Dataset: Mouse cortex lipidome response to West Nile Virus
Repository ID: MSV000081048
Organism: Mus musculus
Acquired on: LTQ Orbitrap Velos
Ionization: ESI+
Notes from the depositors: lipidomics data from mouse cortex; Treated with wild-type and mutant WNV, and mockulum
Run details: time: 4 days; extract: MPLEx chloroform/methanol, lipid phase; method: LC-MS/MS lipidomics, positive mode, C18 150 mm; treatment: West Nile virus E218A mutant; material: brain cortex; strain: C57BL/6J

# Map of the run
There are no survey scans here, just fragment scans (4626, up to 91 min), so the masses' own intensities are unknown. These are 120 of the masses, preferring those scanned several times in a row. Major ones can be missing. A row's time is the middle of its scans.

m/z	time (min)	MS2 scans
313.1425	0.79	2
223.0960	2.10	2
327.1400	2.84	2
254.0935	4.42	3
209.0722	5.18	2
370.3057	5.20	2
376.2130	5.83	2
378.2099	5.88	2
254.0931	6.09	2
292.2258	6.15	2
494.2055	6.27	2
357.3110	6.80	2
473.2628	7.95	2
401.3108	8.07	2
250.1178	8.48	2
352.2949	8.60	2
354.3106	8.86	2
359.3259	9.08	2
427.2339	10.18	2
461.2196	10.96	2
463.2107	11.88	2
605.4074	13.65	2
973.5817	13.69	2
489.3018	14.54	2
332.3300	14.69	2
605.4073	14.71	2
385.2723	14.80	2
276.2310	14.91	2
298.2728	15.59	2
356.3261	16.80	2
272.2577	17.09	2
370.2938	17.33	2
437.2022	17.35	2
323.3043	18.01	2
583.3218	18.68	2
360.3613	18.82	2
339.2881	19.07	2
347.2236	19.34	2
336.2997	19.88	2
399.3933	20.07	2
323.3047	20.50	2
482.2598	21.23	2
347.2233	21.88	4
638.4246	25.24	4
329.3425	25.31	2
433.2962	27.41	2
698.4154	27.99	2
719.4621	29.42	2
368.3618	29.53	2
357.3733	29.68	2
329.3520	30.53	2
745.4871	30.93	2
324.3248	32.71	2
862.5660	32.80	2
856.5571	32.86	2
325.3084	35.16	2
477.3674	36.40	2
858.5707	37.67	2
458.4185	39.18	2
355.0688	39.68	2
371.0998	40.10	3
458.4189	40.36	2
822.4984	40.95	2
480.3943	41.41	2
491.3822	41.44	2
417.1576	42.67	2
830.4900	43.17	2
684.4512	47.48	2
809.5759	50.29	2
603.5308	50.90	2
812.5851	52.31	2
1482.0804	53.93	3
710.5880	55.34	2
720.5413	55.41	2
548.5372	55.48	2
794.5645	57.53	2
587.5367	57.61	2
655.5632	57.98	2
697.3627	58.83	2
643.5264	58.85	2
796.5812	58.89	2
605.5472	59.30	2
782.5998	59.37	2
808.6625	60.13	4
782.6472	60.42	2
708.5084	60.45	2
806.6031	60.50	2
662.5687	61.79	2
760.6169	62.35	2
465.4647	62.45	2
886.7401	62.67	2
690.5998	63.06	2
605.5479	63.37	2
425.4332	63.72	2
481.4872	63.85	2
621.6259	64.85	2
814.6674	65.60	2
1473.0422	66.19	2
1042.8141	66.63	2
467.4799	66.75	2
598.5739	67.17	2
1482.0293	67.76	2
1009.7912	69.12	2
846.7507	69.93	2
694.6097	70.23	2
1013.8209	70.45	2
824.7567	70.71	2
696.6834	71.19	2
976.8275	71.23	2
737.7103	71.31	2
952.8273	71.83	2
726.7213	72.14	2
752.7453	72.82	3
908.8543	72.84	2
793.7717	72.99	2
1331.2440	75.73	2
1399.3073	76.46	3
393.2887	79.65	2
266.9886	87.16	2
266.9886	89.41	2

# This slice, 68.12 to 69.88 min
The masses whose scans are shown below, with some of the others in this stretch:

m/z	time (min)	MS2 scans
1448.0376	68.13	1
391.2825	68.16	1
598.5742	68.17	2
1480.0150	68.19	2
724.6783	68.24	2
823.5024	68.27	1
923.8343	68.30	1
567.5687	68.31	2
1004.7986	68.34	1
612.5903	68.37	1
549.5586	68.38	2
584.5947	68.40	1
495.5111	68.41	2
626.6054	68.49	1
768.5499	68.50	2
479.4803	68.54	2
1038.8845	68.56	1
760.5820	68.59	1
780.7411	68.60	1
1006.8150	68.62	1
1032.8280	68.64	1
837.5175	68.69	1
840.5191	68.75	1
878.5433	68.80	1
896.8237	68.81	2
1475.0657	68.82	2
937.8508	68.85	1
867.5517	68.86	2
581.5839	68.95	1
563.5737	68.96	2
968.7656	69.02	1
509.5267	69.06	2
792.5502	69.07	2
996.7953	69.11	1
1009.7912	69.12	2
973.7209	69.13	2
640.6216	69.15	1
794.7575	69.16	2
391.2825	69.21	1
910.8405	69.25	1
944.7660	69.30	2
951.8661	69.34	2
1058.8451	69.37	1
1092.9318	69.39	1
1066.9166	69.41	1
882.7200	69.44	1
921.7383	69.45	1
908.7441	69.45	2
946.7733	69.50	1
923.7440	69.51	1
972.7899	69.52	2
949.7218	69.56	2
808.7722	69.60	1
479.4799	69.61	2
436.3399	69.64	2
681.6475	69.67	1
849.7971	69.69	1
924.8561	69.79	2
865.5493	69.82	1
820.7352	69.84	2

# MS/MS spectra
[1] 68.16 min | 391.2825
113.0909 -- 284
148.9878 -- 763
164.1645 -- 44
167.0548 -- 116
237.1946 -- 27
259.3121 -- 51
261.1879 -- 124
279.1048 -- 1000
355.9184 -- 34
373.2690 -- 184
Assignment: Tentative composition C24H39O4+. Some main peaks are unassigned, so the spectrum may be mixed.

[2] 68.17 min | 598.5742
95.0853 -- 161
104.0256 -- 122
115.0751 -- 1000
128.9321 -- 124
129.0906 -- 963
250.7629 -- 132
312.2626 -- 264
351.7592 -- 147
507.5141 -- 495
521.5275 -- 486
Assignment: Tentative composition C37H76NO4+. (p = 0.72).
Peak formulas, by exact mass:
- 521.5275: C35H69O2+
- 507.5141: C34H67O2+
- 129.0906: C7H13O2+
- 115.0751: C6H11O2+
- 95.0853: C7H11+

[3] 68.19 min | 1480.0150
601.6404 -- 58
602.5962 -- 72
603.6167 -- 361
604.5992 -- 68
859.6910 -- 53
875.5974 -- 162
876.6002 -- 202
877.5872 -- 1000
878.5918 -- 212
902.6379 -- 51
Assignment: Tentative composition C81H150NaO17P2+. A better scan would help confirm this. Some main peaks are unassigned, so the spectrum may be mixed.

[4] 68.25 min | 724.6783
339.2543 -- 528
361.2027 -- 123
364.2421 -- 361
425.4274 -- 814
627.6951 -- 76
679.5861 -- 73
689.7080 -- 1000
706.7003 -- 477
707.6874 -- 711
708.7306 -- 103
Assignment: Ion formula C45H90NO5+; adduct and structure open. A better scan would help confirm this. Some main peaks are unassigned, so the spectrum may be mixed.

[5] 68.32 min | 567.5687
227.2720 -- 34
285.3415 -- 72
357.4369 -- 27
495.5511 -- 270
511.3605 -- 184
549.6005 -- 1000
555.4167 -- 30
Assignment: Tentative composition C37H75O3+. A better scan would help confirm this.

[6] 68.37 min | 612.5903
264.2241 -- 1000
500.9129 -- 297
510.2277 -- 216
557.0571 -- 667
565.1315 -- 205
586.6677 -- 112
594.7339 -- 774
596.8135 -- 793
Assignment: Ion C38H78NO4+, likely [M+NH4]+ of C38H74O4; structure open.

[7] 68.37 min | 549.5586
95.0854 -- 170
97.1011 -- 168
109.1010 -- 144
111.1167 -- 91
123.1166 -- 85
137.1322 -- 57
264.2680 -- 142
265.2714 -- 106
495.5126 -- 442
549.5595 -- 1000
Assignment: Tentative composition C37H73O2+. Another ion of the same compound would help confirm this. (p = 0.73).
Peak formulas, by exact mass:
- 549.5595: C37H73O2+ precursor
- 495.5126: C33H67O2+
- 137.1322: C10H17+
- 123.1166: C9H15+
- 111.1167: C8H15+
- 109.1010: C8H13+
- 97.1011: C7H13+
- 95.0854: C7H11+

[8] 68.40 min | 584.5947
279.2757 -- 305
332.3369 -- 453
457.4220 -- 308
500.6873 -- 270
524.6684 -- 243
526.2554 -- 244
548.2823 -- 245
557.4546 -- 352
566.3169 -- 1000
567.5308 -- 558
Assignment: Tentative composition C37H78NO3+. Another ion of the same compound would help confirm this.

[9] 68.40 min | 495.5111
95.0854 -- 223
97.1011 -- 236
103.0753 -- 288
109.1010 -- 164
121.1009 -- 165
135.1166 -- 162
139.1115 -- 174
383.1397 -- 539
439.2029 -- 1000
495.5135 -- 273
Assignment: Tentative composition C33H67O2+. (p = 0.59).
Peak formulas, by exact mass:
- 495.5135: C33H67O2+ precursor
- 139.1115: C9H15O+
- 135.1166: C10H15+
- 121.1009: C9H13+
- 109.1010: C8H13+
- 103.0753: C5H11O2+
- 97.1011: C7H13+
- 95.0854: C7H11+

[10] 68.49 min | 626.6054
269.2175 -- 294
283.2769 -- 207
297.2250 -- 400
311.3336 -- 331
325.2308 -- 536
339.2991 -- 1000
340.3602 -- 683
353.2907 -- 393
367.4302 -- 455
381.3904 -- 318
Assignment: Tentative composition C39H80NO4+. Some main peaks are unassigned, so the spectrum may be mixed.

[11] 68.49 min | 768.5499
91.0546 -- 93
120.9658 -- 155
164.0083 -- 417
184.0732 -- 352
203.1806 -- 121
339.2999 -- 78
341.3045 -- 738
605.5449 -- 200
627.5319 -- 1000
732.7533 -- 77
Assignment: Ion formula C43H79NO8P+; adduct and structure open. (p = 1.00). Likely class: Glycerophospholipids.
Peak formulas, by exact mass:
- 627.5319: C41H71O4+
- 341.3045: C21H41O3+
- 184.0732: C5H15NO4P+
- 91.0546: C7H7+

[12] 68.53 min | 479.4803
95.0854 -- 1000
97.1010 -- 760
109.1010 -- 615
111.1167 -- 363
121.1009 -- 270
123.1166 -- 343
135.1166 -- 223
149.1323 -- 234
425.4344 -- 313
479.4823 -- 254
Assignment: Tentative composition C32H63O2+. (p = 0.58).
Peak formulas, by exact mass:
- 479.4823: C32H63O2+ precursor
- 425.4344: C28H57O2+
- 149.1323: C11H17+
- 135.1166: C10H15+
- 123.1166: C9H15+
- 121.1009: C9H13+
- 111.1167: C8H15+
- 109.1010: C8H13+
- 97.1010: C7H13+
- 95.0854: C7H11+

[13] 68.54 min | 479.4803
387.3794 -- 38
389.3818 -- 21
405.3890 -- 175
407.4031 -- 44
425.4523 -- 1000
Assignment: Tentative composition C32H63O2+. A better scan would help confirm this.

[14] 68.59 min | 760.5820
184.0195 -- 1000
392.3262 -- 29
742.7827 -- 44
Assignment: Ion formula C42H83NO8P+; adduct and structure open. A better scan would help confirm this. Some main peaks are unassigned, so the spectrum may be mixed.

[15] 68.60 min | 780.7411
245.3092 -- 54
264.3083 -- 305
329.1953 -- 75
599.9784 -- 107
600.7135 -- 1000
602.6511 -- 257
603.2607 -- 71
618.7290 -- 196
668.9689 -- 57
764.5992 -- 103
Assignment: Tentative composition C49H98NO5+.

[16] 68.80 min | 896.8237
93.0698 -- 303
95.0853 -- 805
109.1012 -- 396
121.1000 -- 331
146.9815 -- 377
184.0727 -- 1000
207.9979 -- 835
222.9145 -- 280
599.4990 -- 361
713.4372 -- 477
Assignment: Low-mass fragments fit 109.1012 C8H13+, 95.0853 C7H11+, 93.0698 C7H9+. No formula scored well. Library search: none.

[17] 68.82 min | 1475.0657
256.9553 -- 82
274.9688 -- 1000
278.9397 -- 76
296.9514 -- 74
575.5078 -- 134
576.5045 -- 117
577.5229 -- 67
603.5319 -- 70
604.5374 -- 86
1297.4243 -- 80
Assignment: Tentative composition C81H154NO17P2+. A better scan would help confirm this. (p = 0.72)

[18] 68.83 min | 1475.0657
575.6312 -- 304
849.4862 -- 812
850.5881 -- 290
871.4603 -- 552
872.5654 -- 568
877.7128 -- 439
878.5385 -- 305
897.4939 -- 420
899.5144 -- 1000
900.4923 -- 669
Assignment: Tentative composition C81H154NO17P2+. A better scan would help confirm this. Some main peaks are unassigned, so the spectrum may be mixed.

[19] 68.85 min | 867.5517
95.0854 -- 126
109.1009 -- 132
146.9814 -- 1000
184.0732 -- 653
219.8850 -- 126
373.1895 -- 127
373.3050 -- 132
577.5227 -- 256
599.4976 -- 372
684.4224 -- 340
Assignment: Low-mass fragments fit 109.1009 C8H13+, 95.0854 C7H11+. No formula scored well. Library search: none.

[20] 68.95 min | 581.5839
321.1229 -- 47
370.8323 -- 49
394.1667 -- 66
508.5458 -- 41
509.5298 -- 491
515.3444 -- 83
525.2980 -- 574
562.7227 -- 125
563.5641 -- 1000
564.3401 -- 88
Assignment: Tentative composition C38H77O3+. A better scan would help confirm this.

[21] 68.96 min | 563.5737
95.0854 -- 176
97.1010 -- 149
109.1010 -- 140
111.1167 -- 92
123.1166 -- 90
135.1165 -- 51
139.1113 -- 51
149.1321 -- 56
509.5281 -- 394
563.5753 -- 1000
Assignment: Tentative composition C38H75O2+. Another ion of the same compound would help confirm this. (p = 0.62).
Peak formulas, by exact mass:
- 563.5753: C38H75O2+ precursor
- 509.5281: C34H69O2+
- 149.1321: C11H17+
- 139.1113: C9H15O+
- 135.1165: C10H15+
- 123.1166: C9H15+
- 111.1167: C8H15+
- 109.1010: C8H13+
- 97.1010: C7H13+
- 95.0854: C7H11+

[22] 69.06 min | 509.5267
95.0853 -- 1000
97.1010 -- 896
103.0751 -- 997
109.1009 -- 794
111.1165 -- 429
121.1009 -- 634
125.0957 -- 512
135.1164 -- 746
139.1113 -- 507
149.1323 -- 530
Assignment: [M+H]+ of C34H68O2; a weak lead is Methyl Tritriacontanoate, CCCCCCCCCCCCCCCCCCCCCCCCCCCCCCCCC(=O)OC or something close to it. (p = 0.51). Likely class: Fatty Acyls.
Peak formulas, by exact mass:
- 149.1323: C11H17+
- 139.1113: C9H15O+
- 135.1164: C10H15+
- 125.0957: C8H13O+
- 121.1009: C9H13+
- 111.1165: C8H15+
- 109.1009: C8H13+
- 103.0751: C5H11O2+
- 97.1010: C7H13+
- 95.0853: C7H11+
Chance of each structure for C34H68O2 [M+H]+:
- Methyl Tritriacontanoate, CCCCCCCCCCCCCCCCCCCCCCCCCCCCCCCCC(=O)OC 14%
- decyl tetracosanoate, CCCCCCCCCCCCCCCCCCCCCCCC(=O)OCCCCCCCCCC 8%
- octyl hexacosanoate, CCCCCCCCCCCCCCCCCCCCCCCCCC(=O)OCCCCCCCC 6%
- none of these 72%

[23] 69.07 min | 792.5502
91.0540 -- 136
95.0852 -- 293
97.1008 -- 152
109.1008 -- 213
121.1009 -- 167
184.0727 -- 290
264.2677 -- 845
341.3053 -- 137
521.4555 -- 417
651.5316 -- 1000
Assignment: Ion formula C45H79NO8P+; adduct and structure open. (p = 1.00). Likely class: Glycerophospholipids.
Peak formulas, by exact mass:
- 521.4555: C33H61O4+
- 341.3053: C21H41O3+
- 264.2677: C18H34N+
- 184.0727: C5H15NO4P+
- 121.1009: C9H13+
- 109.1008: C8H13+
- 97.1008: C7H13+
- 95.0852: C7H11+
- 91.0540: C7H7+

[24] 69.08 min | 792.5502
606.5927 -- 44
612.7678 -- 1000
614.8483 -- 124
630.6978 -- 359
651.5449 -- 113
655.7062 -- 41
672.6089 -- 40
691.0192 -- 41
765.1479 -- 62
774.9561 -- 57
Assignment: Tentative composition C45H79NO8P+.

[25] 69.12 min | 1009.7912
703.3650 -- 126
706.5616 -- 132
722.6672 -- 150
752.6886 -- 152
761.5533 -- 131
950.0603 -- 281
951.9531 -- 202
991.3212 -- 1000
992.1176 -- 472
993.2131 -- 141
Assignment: Tentative composition C65H105N2O6+. Another ion of the same compound would help confirm this.

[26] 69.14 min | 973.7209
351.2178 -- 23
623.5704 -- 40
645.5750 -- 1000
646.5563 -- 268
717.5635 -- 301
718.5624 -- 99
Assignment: Tentative composition C63H98NaO6+. A better scan would help confirm this.

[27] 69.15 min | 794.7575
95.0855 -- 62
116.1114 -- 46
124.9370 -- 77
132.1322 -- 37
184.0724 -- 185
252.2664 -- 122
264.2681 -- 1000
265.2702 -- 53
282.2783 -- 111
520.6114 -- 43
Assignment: Tentative composition C50H100NO5+. A better scan would help confirm this. (p = 0.69).
Peak formulas, by exact mass:
- 282.2783: C18H36NO+
- 264.2681: C18H34N+
- 95.0855: C7H11+

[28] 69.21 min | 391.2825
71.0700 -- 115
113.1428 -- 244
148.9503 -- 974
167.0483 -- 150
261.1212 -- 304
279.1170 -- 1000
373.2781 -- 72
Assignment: Tentative composition C24H39O4+. Some main peaks are unassigned, so the spectrum may be mixed.

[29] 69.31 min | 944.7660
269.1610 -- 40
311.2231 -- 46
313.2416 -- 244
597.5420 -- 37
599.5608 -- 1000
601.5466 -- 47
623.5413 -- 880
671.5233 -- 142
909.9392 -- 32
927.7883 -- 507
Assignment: Tentative composition C61H102NO6+. (p = 0.86).
Peak formulas, by exact mass:
- 671.5233: C42H71O6+
- 599.5608: C37H75O5+

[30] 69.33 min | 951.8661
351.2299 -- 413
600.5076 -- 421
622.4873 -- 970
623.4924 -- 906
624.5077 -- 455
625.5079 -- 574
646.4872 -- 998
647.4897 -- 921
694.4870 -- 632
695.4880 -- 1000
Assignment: No formula scored well. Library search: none.

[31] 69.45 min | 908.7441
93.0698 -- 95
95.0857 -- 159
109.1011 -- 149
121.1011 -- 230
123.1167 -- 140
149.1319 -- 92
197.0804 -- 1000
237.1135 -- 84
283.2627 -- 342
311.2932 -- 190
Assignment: Low-mass fragments fit 149.1319 C11H17+, 123.1167 C9H15+, 121.1011 C9H13+, 109.1011 C8H13+, 95.0857 C7H11+, 93.0698 C7H9+. No formula scored well. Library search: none.

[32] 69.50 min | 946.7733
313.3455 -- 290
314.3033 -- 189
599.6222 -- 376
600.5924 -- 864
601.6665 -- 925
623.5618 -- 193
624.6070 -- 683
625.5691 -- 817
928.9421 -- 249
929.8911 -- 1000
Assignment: Tentative composition C61H102NO6+. What was isolated is the M+2 isotope of that ion. (p = 0.54)

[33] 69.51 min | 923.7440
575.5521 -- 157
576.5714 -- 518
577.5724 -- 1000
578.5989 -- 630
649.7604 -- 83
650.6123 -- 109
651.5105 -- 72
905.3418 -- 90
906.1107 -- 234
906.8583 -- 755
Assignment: Tentative composition C57H104KO6+. A better scan would help confirm this.

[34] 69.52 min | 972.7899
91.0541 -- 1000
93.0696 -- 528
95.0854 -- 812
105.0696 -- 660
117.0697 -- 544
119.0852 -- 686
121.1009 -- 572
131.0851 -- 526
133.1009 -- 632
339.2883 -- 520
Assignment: Low-mass fragments fit 133.1009 C10H13+, 131.0851 C10H11+, 121.1009 C9H13+, 119.0852 C9H11+, 117.0697 C9H9+, 105.0696 C8H9+, 95.0854 C7H11+, 93.0696 C7H9+, 91.0541 C7H7+. No formula scored well. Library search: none.

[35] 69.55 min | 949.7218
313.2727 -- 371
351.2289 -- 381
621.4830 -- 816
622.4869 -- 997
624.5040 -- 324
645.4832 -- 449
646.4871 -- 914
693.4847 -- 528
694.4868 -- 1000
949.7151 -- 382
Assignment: Ion formula C61H98NaO6+; adduct and structure open. (p = 0.98). Likely class: Glycerolipids.
Peak formulas, by exact mass:
- 949.7151: C61H98NaO6+ precursor
- 693.4847: C45H66NaO4+
- 645.4832: C41H66NaO4+
- 621.4830: C39H66NaO4+
- 351.2289: C22H32NaO2+
- 313.2727: C19H37O3+

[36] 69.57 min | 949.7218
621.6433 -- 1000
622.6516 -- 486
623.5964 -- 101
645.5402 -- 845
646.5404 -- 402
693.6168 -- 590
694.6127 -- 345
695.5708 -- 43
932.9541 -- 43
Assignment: Ion formula C61H98NaO6+; adduct and structure open. A better scan would help confirm this.

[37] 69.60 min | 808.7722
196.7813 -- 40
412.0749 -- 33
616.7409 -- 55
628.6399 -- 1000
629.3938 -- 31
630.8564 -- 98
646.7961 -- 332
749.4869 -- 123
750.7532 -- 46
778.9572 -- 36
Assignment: Tentative composition C51H102NO5+. A better scan would help confirm this.

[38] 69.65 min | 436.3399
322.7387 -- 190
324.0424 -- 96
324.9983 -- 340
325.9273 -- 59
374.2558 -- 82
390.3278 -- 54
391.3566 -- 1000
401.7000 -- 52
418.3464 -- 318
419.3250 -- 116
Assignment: Tentative composition C26H46NO4+. Some main peaks are unassigned, so the spectrum may be mixed.

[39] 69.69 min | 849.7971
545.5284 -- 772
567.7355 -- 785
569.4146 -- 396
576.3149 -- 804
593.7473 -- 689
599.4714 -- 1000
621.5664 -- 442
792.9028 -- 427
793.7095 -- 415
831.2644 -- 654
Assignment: Tentative composition C53H105N2O5+. A better scan would help confirm this.

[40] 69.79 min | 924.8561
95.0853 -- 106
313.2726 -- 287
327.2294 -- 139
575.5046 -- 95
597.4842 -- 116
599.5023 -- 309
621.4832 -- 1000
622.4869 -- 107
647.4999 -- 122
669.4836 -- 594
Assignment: Low-mass fragments fit 95.0853 C7H11+. No formula scored well. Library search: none.

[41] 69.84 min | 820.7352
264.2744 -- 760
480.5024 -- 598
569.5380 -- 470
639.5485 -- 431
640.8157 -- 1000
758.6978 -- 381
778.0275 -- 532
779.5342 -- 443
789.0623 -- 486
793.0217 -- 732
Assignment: Tentative composition C51H98NO6+.

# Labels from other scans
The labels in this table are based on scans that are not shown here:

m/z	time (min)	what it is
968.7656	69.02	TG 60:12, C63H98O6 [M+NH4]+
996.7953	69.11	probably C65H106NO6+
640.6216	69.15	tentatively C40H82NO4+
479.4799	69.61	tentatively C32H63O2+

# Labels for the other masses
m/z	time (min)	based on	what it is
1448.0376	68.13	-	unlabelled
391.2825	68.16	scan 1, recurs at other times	tentatively C24H39O4+ (the spectrum may be mixed) (perhaps background, or a peak's tail)
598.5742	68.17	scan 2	tentatively C37H76NO4+
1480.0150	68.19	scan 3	tentatively C81H150NaO17P2+ (the spectrum may be mixed)
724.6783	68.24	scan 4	probably C45H90NO5+ (the spectrum may be mixed)
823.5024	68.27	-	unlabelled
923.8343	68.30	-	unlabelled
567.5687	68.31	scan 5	tentatively C37H75O3+
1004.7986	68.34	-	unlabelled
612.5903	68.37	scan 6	probably C38H74O4 [M+NH4]+
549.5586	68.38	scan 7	tentatively C37H73O2+
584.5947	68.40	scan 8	tentatively C37H78NO3+
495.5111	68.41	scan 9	tentatively C33H67O2+
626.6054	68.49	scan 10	tentatively C39H80NO4+ (the spectrum may be mixed)
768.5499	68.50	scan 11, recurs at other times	C43H79NO8P+ (perhaps background, or a peak's tail)
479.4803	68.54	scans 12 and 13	tentatively C32H63O2+
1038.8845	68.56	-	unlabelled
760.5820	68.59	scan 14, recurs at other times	probably C42H83NO8P+ (the spectrum may be mixed) (perhaps background, or a peak's tail)
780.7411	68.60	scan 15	tentatively C49H98NO5+
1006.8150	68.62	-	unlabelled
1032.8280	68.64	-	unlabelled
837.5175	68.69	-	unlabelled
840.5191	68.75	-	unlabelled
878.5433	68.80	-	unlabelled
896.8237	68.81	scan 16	unlabelled
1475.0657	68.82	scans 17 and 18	tentatively C81H154NO17P2+
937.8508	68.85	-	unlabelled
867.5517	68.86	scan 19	unlabelled
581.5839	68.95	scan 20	tentatively C38H77O3+
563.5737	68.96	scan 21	tentatively C38H75O2+
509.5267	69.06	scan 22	tentatively Methyl Tritriacontanoate or an isomer, C34H68O2 [M+H]+
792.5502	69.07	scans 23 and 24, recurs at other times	C45H79NO8P+ (perhaps background, or a peak's tail)
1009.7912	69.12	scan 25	tentatively C65H105N2O6+
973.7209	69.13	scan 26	tentatively C63H98NaO6+
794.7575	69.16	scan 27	tentatively C50H100NO5+
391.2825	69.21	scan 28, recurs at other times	tentatively C24H39O4+ (the spectrum may be mixed) (perhaps background, or a peak's tail)
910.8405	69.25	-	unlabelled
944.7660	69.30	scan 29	tentatively C61H102NO6+
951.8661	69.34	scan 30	unlabelled
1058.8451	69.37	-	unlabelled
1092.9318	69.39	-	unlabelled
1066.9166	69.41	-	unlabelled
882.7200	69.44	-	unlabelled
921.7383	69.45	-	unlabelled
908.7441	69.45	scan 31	unlabelled
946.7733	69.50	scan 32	perhaps an isotope peak of C61H102NO6+
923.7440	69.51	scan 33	tentatively C57H104KO6+
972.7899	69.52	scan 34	unlabelled
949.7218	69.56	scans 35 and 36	C61H98NaO6+
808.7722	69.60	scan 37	tentatively C51H102NO5+
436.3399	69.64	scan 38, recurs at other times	tentatively C26H46NO4+ (the spectrum may be mixed) (perhaps background, or a peak's tail)
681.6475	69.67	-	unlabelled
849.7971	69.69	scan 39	tentatively C53H105N2O5+
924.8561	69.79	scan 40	unlabelled
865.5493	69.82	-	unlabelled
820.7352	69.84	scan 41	tentatively C51H98NO6+